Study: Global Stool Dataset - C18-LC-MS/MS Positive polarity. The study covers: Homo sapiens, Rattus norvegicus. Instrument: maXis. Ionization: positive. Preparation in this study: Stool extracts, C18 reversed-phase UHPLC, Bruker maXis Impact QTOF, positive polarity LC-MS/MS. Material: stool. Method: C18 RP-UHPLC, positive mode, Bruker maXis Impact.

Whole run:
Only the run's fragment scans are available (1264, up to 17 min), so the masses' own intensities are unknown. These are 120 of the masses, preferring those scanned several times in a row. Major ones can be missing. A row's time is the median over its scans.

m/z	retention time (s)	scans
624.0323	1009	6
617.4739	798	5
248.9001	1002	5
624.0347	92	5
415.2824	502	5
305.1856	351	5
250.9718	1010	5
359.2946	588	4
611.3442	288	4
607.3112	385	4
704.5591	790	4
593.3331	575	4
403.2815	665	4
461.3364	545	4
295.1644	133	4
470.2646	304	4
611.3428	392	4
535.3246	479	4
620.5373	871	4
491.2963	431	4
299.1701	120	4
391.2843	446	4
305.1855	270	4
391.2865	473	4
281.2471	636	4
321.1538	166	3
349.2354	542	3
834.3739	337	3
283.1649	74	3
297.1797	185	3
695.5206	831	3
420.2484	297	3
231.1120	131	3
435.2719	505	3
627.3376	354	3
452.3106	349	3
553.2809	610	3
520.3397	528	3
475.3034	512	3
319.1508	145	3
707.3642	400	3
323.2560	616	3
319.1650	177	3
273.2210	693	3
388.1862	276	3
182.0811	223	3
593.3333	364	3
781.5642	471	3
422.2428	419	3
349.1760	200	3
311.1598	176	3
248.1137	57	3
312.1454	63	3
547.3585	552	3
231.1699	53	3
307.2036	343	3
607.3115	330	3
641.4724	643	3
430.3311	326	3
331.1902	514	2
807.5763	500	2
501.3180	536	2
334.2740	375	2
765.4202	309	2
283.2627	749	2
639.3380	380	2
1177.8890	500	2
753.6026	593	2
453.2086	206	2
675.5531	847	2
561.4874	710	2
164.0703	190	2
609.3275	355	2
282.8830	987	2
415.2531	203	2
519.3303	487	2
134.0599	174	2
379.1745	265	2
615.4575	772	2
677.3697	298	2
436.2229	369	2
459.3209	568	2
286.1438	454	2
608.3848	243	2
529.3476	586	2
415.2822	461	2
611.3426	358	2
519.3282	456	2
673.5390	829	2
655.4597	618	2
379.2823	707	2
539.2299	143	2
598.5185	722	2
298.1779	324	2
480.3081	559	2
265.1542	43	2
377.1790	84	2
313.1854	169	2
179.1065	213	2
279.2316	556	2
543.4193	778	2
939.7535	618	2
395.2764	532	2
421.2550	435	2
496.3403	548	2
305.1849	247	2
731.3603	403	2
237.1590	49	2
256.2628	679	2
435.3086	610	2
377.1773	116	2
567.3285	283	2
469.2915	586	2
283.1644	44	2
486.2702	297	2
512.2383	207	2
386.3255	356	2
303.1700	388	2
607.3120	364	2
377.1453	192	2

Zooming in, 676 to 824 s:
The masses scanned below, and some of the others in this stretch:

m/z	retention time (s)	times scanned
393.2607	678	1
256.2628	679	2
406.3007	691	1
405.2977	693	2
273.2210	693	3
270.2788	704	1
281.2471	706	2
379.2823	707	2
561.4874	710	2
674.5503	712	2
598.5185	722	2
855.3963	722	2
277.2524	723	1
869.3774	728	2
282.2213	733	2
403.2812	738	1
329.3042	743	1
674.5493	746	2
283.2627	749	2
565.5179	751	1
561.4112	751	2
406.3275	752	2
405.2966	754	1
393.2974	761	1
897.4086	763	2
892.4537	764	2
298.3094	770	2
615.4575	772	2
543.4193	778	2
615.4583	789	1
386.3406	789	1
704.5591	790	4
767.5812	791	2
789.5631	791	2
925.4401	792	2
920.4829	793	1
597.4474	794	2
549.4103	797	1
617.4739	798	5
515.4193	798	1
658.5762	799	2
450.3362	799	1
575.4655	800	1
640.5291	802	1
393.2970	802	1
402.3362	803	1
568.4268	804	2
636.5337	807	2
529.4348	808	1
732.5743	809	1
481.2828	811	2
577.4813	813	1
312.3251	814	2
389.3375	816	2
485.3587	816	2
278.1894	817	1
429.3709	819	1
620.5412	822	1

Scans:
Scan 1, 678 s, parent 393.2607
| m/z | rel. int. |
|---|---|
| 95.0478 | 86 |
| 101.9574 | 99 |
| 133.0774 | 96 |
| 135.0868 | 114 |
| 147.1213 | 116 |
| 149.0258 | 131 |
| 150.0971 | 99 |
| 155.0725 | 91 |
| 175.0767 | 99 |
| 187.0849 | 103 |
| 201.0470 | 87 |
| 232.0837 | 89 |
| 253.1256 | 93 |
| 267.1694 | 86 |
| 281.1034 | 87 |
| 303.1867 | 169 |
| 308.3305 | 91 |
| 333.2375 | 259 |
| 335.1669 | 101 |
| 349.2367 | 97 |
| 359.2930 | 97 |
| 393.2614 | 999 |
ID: Best ion formula, uncertain: C23H37O5+. A better scan would help confirm this.

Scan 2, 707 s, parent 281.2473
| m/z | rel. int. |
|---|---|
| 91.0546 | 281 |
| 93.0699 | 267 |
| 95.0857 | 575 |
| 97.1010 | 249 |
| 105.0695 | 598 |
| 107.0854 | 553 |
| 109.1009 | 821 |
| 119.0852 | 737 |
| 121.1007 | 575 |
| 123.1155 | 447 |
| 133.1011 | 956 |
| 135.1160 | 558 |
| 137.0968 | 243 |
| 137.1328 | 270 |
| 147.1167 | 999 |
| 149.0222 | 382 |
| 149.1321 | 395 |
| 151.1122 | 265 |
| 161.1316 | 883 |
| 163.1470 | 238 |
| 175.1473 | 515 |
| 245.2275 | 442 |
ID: [M+H]+ of C18H32O2. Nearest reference: FA 18:2; the fit is partial. The chain is known only by its carbons and double bonds. Belongs to fatty acid.
Peak assignments: 245.2275: C18H29+ (loss of 2 H2O) | 163.1470: C12H19+ | 151.1122: C10H15O+ | 149.1321: C11H17+ | 147.1167: C11H15+ | 137.1328: C10H17+ | 137.0968: C9H13O+ | 135.1160: C10H15+ | 133.1011: C10H13+ | 123.1155: C9H15+ | 121.1007: C9H13+ | 119.0852: C9H11+ | 109.1009: C8H13+ | 107.0854: C8H11+ | 105.0695: C8H9+ | 97.1010: C7H13+ | 95.0857: C7H11+ | 93.0699: C7H9+ | 91.0546: C7H7+

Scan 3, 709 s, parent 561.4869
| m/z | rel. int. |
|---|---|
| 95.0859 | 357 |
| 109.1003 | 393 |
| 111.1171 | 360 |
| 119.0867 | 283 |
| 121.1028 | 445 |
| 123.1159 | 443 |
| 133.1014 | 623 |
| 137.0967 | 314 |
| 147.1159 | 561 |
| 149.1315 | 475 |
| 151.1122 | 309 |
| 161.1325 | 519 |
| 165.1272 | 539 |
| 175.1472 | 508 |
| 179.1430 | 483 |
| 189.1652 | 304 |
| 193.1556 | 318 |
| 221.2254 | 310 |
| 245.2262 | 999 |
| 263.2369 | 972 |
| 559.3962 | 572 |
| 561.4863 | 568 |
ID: Appears at about the same time as scan 2, and the two masses fit one molecule, C18H32O2, as [M+H]+ there and [2M+H]+ here. The ion is then C36H65O4+.
Peak assignments: 561.4863: C36H65O4+ (precursor) | 263.2369: C18H31O+ | 245.2262: C18H29+ | 221.2254: C16H29+ | 189.1652: C14H21+ | 179.1430: C12H19O+ | 175.1472: C13H19+ | 165.1272: C11H17O+ | 161.1325: C12H17+ | 151.1122: C10H15O+ | 149.1315: C11H17+ | 147.1159: C11H15+ | 137.0967: C9H13O+ | 133.1014: C10H13+ | 123.1159: C9H15+ | 119.0867: C9H11+ | 111.1171: C8H15+ | 109.1003: C8H13+ | 95.0859: C7H11+

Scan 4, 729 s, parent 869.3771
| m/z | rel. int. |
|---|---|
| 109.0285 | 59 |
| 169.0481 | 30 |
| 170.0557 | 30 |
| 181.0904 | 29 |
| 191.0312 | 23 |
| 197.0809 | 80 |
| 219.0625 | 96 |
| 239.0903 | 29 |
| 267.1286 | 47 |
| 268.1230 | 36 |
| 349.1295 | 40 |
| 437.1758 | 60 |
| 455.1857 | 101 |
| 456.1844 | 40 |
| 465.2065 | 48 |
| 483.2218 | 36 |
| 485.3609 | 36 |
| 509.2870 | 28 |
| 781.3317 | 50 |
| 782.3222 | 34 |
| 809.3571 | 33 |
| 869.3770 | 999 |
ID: Best ion formula, uncertain: C40H62NaO19+. Confidence 0.58.
Chance of each structure for C40H62O19 [M+Na]+: Sucrose acetate isobutyrate, CC(=O)OCC1OC(OC2(COC(C)=O)OC(COC(=O)C(C)C)C(OC(=O)C(C)C)C2OC(=O)C(C)C)C(OC(=O)C(C)C)C(OC(=O)C(C)C)C1OC(=O)C(C)C 39% | CC(=O)OCC1OC(OC2(COC(=O)C(C)C)OC(COC(C)=O)C(OC(=O)C(C)C)C2OC(=O)C(C)C)C(OC(=O)C(C)C)C(OC(=O)C(C)C)C1OC(=O)C(C)C 5% | none of these 56%
Peak assignments: 869.3770: C40H62NaO19+ (precursor) | 781.3317: C38H53O17+ | 349.1295: C18H21O7+ | 219.0625: C10H12NaO4+ | 197.0809: C10H13O4+ | 191.0312: C8H8NaO4+ | 109.0285: C6H5O2+

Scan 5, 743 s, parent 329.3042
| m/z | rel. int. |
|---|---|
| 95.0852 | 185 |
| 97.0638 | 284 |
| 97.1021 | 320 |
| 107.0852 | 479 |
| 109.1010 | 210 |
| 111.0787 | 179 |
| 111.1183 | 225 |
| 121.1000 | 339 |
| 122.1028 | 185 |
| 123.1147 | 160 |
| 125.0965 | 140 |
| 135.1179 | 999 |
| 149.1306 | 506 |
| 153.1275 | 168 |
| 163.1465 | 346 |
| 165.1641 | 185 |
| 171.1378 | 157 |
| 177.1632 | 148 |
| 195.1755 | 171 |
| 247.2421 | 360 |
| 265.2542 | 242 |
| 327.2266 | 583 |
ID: Likely formula C20H40O3 ([M+H]+, ion C20H41O3+).

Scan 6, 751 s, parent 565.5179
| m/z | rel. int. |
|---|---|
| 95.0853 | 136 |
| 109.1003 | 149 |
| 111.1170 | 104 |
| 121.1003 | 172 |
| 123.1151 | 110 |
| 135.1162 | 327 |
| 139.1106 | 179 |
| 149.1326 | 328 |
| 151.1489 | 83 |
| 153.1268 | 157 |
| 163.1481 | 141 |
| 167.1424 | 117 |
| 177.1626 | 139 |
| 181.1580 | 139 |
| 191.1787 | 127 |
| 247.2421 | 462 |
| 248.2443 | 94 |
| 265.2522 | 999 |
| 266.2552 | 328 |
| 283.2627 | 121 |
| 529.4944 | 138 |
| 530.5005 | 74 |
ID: Ion formula C36H69O4+; adduct and structure open. Confidence 1.00. Class: Fatty Acyls.
Peak assignments: 529.4944: C36H65O2+ (loss of 2 H2O) | 283.2627: C18H35O2+ | 265.2522: C18H33O+ | 247.2421: C18H31+ | 191.1787: C14H23+ | 181.1580: C12H21O+ | 177.1626: C13H21+ | 167.1424: C11H19O+ | 163.1481: C12H19+ | 153.1268: C10H17O+ | 151.1489: C11H19+ | 149.1326: C11H17+ | 139.1106: C9H15O+ | 135.1162: C10H15+ | 123.1151: C9H15+ | 121.1003: C9H13+ | 111.1170: C8H15+ | 109.1003: C8H13+ | 95.0853: C7H11+

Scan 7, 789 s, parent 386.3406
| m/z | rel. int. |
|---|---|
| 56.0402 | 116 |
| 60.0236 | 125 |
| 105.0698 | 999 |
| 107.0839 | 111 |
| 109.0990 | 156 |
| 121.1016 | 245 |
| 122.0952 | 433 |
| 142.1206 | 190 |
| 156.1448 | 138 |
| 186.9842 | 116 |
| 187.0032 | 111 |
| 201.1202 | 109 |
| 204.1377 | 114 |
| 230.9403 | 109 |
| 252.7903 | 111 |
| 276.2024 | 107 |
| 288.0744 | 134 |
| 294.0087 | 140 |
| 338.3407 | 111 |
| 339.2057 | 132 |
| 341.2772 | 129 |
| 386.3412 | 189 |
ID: Likely formula C26H43NO ([M+H]+, ion C26H44NO+).

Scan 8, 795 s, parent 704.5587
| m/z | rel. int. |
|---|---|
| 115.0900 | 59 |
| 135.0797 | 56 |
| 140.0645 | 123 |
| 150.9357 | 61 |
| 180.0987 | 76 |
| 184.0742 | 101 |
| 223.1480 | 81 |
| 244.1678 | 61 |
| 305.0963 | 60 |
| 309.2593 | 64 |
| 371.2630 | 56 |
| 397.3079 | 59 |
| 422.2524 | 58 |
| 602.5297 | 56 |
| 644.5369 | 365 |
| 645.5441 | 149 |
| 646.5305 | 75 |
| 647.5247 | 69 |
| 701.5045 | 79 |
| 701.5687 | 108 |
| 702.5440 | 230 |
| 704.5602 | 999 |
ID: Mass differences fit C2H4O2 to 644.5369. No formula scored well. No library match.

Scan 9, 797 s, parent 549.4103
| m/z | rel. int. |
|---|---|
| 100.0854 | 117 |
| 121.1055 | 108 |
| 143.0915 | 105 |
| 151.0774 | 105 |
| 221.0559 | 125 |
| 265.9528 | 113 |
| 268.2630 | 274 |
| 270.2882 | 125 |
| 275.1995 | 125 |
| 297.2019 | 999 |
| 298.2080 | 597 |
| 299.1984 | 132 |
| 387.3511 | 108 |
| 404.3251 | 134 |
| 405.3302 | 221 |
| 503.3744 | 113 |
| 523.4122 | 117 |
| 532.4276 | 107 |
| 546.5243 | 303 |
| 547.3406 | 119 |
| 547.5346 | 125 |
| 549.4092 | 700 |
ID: Low-mass fragments fit 143.0915 C5H11N4O+, 100.0854 C4H10N3+. No formula scored well. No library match.

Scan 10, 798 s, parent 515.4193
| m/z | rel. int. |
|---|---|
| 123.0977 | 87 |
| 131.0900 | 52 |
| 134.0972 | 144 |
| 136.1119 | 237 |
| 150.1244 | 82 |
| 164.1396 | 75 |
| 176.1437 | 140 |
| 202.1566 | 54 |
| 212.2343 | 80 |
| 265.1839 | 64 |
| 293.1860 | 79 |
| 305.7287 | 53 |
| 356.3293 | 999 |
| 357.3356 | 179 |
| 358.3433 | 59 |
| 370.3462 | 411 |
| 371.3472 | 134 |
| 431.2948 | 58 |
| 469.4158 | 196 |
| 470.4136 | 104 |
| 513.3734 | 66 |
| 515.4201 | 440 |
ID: Mass differences fit CH2O2 to 469.4158. Ranked ion formulas (unconfirmed): C32H55N2O3+ 0.60. If right, neutral C32H54N2O3, [M+H]+. Under C32H55N2O3+: peaks explained: 469.4158 C31H53N2O+, 370.3462 C26H44N+, 356.3293 C25H42N+, 293.1860 C16H25N2O3+, 176.1437 C12H18N+, 136.1119 C9H14N+, 134.0972 C9H12N+. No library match.

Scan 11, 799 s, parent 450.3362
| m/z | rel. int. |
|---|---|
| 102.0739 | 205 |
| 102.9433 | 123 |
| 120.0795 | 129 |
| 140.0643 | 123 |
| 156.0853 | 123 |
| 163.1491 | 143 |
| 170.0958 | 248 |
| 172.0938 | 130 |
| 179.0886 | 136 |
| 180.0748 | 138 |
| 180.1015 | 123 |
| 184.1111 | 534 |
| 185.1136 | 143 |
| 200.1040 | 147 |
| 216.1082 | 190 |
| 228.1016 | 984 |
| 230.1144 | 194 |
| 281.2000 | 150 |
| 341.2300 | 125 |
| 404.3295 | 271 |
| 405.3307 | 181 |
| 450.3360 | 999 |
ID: Mass differences fit CH2O2 to 404.3295. Low-mass fragments fit 163.1491 C12H19+. No formula scored well. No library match.

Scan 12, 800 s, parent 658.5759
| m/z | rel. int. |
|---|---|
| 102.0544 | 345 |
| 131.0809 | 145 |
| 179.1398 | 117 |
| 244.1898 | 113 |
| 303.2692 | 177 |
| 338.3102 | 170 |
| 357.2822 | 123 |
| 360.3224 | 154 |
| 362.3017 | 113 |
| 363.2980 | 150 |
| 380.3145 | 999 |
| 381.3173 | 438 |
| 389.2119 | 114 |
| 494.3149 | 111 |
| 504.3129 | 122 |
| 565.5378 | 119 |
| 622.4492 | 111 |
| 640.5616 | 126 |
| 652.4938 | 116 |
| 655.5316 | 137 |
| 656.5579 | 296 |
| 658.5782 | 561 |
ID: Mass differences fit H2O to 640.5616. Low-mass fragments fit 102.0544 C4H8NO2+. No formula scored well. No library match.

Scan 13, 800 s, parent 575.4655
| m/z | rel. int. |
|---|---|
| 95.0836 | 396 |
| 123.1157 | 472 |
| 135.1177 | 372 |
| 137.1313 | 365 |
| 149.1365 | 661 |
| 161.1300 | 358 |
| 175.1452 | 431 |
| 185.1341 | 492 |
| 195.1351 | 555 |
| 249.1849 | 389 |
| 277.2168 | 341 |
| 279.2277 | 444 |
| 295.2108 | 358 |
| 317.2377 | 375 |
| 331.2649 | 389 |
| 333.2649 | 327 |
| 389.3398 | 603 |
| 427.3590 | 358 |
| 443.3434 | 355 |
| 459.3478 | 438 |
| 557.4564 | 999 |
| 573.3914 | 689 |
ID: Best ion formula, uncertain: C36H63O5+.

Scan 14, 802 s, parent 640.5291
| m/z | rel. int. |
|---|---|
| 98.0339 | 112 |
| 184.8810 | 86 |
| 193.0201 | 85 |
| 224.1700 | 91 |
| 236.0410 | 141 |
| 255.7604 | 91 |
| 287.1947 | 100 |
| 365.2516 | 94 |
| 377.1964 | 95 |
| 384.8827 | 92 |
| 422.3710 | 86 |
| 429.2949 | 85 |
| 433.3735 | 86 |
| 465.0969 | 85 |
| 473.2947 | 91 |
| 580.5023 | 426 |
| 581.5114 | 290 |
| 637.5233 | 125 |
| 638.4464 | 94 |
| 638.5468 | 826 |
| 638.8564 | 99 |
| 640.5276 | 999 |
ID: Reads as inorganic or metal-containing ion. A better scan would help confirm this. Confidence 0.76.

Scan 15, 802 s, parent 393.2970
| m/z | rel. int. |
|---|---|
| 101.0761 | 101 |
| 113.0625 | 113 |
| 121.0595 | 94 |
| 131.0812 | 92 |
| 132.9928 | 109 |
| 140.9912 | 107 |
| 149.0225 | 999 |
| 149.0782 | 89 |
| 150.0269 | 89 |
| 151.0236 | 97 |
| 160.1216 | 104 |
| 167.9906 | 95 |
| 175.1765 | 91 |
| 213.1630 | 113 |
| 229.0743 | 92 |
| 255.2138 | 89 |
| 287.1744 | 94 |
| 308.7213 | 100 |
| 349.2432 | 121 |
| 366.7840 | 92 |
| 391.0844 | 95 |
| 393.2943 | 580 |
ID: Best ion formula, uncertain: C22H42NaO4+. A better scan would help confirm this.

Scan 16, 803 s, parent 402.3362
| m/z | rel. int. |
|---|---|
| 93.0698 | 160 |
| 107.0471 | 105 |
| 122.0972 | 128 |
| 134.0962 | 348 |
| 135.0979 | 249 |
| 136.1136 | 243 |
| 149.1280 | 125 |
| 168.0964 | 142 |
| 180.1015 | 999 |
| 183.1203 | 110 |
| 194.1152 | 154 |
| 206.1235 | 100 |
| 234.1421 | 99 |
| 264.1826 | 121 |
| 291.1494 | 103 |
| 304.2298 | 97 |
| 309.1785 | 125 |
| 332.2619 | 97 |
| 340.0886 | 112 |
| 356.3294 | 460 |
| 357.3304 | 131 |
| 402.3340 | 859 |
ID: Best ion formula, uncertain: C26H44NO2+. Confidence 0.78.
Peak assignments: 402.3340: C26H44NO2+ (precursor) | 356.3294: C25H42N+ (loss of CH2O2) | 134.0962: C9H12N+ | 122.0972: C8H12N+ | 93.0698: C7H9+

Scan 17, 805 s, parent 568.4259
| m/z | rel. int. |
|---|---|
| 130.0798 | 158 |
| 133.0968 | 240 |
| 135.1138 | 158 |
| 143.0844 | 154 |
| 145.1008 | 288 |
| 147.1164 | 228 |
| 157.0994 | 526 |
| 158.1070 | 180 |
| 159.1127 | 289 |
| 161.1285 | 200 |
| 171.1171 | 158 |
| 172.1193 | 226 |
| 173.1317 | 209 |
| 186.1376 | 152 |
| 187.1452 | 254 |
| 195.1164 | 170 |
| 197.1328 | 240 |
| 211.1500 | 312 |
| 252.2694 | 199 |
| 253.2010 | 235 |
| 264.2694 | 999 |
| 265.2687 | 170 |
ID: Low-mass fragments fit 171.1171 C13H15+, 147.1164 C11H15+, 145.1008 C11H13+. No formula scored well. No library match.

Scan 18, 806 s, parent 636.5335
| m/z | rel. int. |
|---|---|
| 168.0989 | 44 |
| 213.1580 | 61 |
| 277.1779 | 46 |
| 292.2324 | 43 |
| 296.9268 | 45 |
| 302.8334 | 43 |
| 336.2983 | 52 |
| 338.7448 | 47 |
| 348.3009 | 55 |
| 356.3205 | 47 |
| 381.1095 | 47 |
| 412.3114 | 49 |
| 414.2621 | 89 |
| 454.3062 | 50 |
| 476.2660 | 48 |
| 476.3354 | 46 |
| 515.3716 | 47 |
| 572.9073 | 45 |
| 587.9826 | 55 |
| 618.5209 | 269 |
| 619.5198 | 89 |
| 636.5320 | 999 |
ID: Mass differences fit H2O to 618.5209. No formula scored well. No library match.

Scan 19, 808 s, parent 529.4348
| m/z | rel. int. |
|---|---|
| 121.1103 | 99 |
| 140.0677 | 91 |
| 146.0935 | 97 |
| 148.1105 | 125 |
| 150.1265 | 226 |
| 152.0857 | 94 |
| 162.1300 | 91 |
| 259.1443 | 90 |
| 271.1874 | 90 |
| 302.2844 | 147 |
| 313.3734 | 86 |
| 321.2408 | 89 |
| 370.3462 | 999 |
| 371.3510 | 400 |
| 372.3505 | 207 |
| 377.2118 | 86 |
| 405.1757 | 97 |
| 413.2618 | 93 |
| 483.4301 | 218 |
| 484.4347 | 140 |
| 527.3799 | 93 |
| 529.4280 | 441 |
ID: Mass differences fit CH2O2 to 483.4301. Ranked ion formulas (unconfirmed): C28H57N4O5+ 0.09. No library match.

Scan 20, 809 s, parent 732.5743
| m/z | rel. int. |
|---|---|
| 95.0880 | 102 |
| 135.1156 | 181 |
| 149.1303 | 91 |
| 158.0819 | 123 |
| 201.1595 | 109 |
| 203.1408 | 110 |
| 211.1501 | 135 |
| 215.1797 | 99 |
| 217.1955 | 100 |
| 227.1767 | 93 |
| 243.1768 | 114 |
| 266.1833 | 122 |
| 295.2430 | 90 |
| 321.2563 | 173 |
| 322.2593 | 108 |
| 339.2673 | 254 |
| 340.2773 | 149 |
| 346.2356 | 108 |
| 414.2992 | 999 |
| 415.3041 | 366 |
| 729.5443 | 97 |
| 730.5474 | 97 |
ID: Likely formula C44H77NO7 ([M+H]+, ion C44H78NO7+). A better scan would help confirm this. Confidence 0.79.
Chance of each structure for C44H77NO7 [M+H]+: CCCCCCC(O)CCCCCCCCCCC(=O)OC1CCC2(C)C(CCC3C2CC(O)C2(C)C(C(C)CCC(=O)NCC(=O)O)CCC32)C1 (in silico) 12% | none of these 88%
Peak assignments: 414.2992: C26H40NO3+ | 346.2356: C21H32NO3+ | 339.2673: C24H35O+ | 322.2593: C16H36NO5+ | 321.2563: C24H33+ | 295.2430: C22H31+ | 217.1955: C16H25+ | 215.1797: C16H23+ | 203.1408: C14H19O+ | 158.0819: C7H12NO3+ | 135.1156: C10H15+

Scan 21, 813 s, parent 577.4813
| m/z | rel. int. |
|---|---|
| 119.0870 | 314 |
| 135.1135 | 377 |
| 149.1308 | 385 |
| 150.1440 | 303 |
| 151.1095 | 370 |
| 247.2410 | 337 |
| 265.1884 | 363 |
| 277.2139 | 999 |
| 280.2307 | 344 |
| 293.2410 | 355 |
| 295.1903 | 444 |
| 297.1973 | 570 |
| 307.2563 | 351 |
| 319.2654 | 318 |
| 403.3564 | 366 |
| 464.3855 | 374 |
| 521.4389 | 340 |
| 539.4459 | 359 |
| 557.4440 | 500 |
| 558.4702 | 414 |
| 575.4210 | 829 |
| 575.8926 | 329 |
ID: Best ion formula, uncertain: C36H65O5+. Some main peaks are unassigned, so the spectrum may be mixed.

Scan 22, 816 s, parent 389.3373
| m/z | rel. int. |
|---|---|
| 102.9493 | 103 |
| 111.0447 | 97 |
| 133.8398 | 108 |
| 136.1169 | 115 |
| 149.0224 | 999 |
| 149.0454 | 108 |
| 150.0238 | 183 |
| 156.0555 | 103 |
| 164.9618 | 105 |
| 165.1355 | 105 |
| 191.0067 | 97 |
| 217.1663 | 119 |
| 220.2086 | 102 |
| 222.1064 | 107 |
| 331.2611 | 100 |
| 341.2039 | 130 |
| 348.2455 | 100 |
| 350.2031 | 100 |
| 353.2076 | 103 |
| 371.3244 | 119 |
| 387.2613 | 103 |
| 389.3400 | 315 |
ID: Mass differences fit H2O to 371.3244. No formula scored well. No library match.

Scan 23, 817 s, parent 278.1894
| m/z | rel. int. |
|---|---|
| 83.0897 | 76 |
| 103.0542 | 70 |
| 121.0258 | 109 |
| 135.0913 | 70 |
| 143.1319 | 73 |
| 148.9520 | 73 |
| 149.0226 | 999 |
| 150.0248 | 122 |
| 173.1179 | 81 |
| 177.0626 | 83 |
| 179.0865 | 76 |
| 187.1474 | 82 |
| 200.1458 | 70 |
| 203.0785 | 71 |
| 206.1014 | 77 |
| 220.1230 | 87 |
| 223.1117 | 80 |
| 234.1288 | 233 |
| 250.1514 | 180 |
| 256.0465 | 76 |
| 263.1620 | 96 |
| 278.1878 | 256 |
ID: Best ion formula, uncertain: C20H24N+. A better scan would help confirm this. Some main peaks are unassigned, so the spectrum may be mixed.

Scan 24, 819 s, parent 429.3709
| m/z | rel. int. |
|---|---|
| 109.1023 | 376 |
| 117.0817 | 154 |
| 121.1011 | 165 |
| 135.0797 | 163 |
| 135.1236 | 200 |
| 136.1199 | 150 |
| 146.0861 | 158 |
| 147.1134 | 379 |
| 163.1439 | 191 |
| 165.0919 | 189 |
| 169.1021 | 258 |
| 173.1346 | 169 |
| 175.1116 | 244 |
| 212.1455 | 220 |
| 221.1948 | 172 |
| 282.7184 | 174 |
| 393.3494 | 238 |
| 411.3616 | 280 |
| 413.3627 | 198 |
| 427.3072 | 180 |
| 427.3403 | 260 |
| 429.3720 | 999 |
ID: Best ion formula, uncertain: C29H49O2+. Some main peaks are unassigned, so the spectrum may be mixed.

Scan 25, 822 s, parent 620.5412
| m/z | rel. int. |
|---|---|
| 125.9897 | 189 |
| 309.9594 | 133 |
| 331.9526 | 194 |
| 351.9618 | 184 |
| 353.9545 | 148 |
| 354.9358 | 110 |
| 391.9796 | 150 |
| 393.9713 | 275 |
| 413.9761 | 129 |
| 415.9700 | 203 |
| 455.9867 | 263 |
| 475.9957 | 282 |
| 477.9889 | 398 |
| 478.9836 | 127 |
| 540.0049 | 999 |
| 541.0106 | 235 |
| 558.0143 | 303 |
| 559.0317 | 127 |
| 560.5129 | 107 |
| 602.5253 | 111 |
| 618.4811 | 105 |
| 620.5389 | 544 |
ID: Reads as inorganic or metal-containing ion. Confidence 0.80.

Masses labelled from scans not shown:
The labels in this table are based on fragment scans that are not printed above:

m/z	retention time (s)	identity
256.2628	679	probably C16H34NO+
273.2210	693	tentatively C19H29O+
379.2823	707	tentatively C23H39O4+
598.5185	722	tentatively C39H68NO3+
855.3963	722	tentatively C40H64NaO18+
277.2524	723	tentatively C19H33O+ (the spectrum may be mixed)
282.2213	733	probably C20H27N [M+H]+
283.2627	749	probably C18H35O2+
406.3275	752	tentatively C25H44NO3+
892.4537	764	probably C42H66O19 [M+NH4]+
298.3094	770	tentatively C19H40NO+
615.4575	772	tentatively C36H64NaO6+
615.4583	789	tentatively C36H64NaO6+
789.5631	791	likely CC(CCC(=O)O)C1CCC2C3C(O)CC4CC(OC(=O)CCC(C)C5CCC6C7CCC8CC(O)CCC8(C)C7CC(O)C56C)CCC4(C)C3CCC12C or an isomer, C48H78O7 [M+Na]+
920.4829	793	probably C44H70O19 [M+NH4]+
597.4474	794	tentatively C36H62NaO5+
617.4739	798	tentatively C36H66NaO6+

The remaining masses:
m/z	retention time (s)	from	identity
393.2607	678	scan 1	tentatively C23H37O5+
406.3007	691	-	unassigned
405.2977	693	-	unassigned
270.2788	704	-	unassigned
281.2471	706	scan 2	tentatively FA 18:2 or an isomer, C18H32O2 [M+H]+
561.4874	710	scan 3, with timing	probably [2M+H]+ of the molecule that gives 281.2471 (tentatively FA 18:2 or an isomer)
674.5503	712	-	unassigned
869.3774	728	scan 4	tentatively C40H62NaO19+
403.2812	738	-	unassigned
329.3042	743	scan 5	probably C20H40O3 [M+H]+
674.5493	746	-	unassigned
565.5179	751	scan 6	C36H69O4+
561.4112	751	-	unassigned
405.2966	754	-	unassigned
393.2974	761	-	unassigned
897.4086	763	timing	probably [M+Na]+ of the molecule that gives 892.4537 (C42H66O19)
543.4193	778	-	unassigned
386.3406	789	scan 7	probably C26H43NO [M+H]+
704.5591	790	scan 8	unassigned
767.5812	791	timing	probably [M+H]+ of the molecule that gives 789.5631 (C48H78O7)
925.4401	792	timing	probably [M+Na]+ of the molecule that gives 920.4829 (C44H70O19)
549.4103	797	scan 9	unassigned
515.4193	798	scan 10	unassigned
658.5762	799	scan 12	unassigned
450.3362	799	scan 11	unassigned
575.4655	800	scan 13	tentatively C36H63O5+
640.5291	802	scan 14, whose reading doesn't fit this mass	unassigned
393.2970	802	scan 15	tentatively C22H42NaO4+
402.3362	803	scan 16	tentatively C26H44NO2+
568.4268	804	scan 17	unassigned
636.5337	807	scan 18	unassigned
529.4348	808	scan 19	unassigned
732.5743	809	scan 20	probably C44H77NO7 [M+H]+
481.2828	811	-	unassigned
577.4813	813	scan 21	tentatively C36H65O5+ (the spectrum may be mixed)
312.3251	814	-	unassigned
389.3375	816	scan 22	unassigned
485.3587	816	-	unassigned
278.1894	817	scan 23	tentatively C20H24N+ (the spectrum may be mixed)
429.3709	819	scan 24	tentatively C29H49O2+ (the spectrum may be mixed)
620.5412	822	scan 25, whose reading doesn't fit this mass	unassigned

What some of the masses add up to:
- At 706 s, 2 masses probably come from one molecule, tentatively FA 18:2 or an isomer (C18H32O2): 281.2471 [M+H]+ and 561.4874 [2M+H]+.
- At 764 s, 2 masses probably come from one molecule, C42H66O19: 892.4537 [M+NH4]+ and 897.4086 [M+Na]+.
- At 791 s, 2 masses probably come from one molecule, likely CC(CCC(=O)O)C1CCC2C3C(O)CC4CC(OC(=O)CCC(C)C5CCC6C7CCC8CC(O)CCC8(C)C7CC(O)C56C)CCC4(C)C3CCC12C or an isomer (C48H78O7): 789.5631 [M+Na]+ and 767.5812 [M+H]+.
- At 793 s, 2 masses probably come from one molecule, C44H70O19: 920.4829 [M+NH4]+ and 925.4401 [M+Na]+.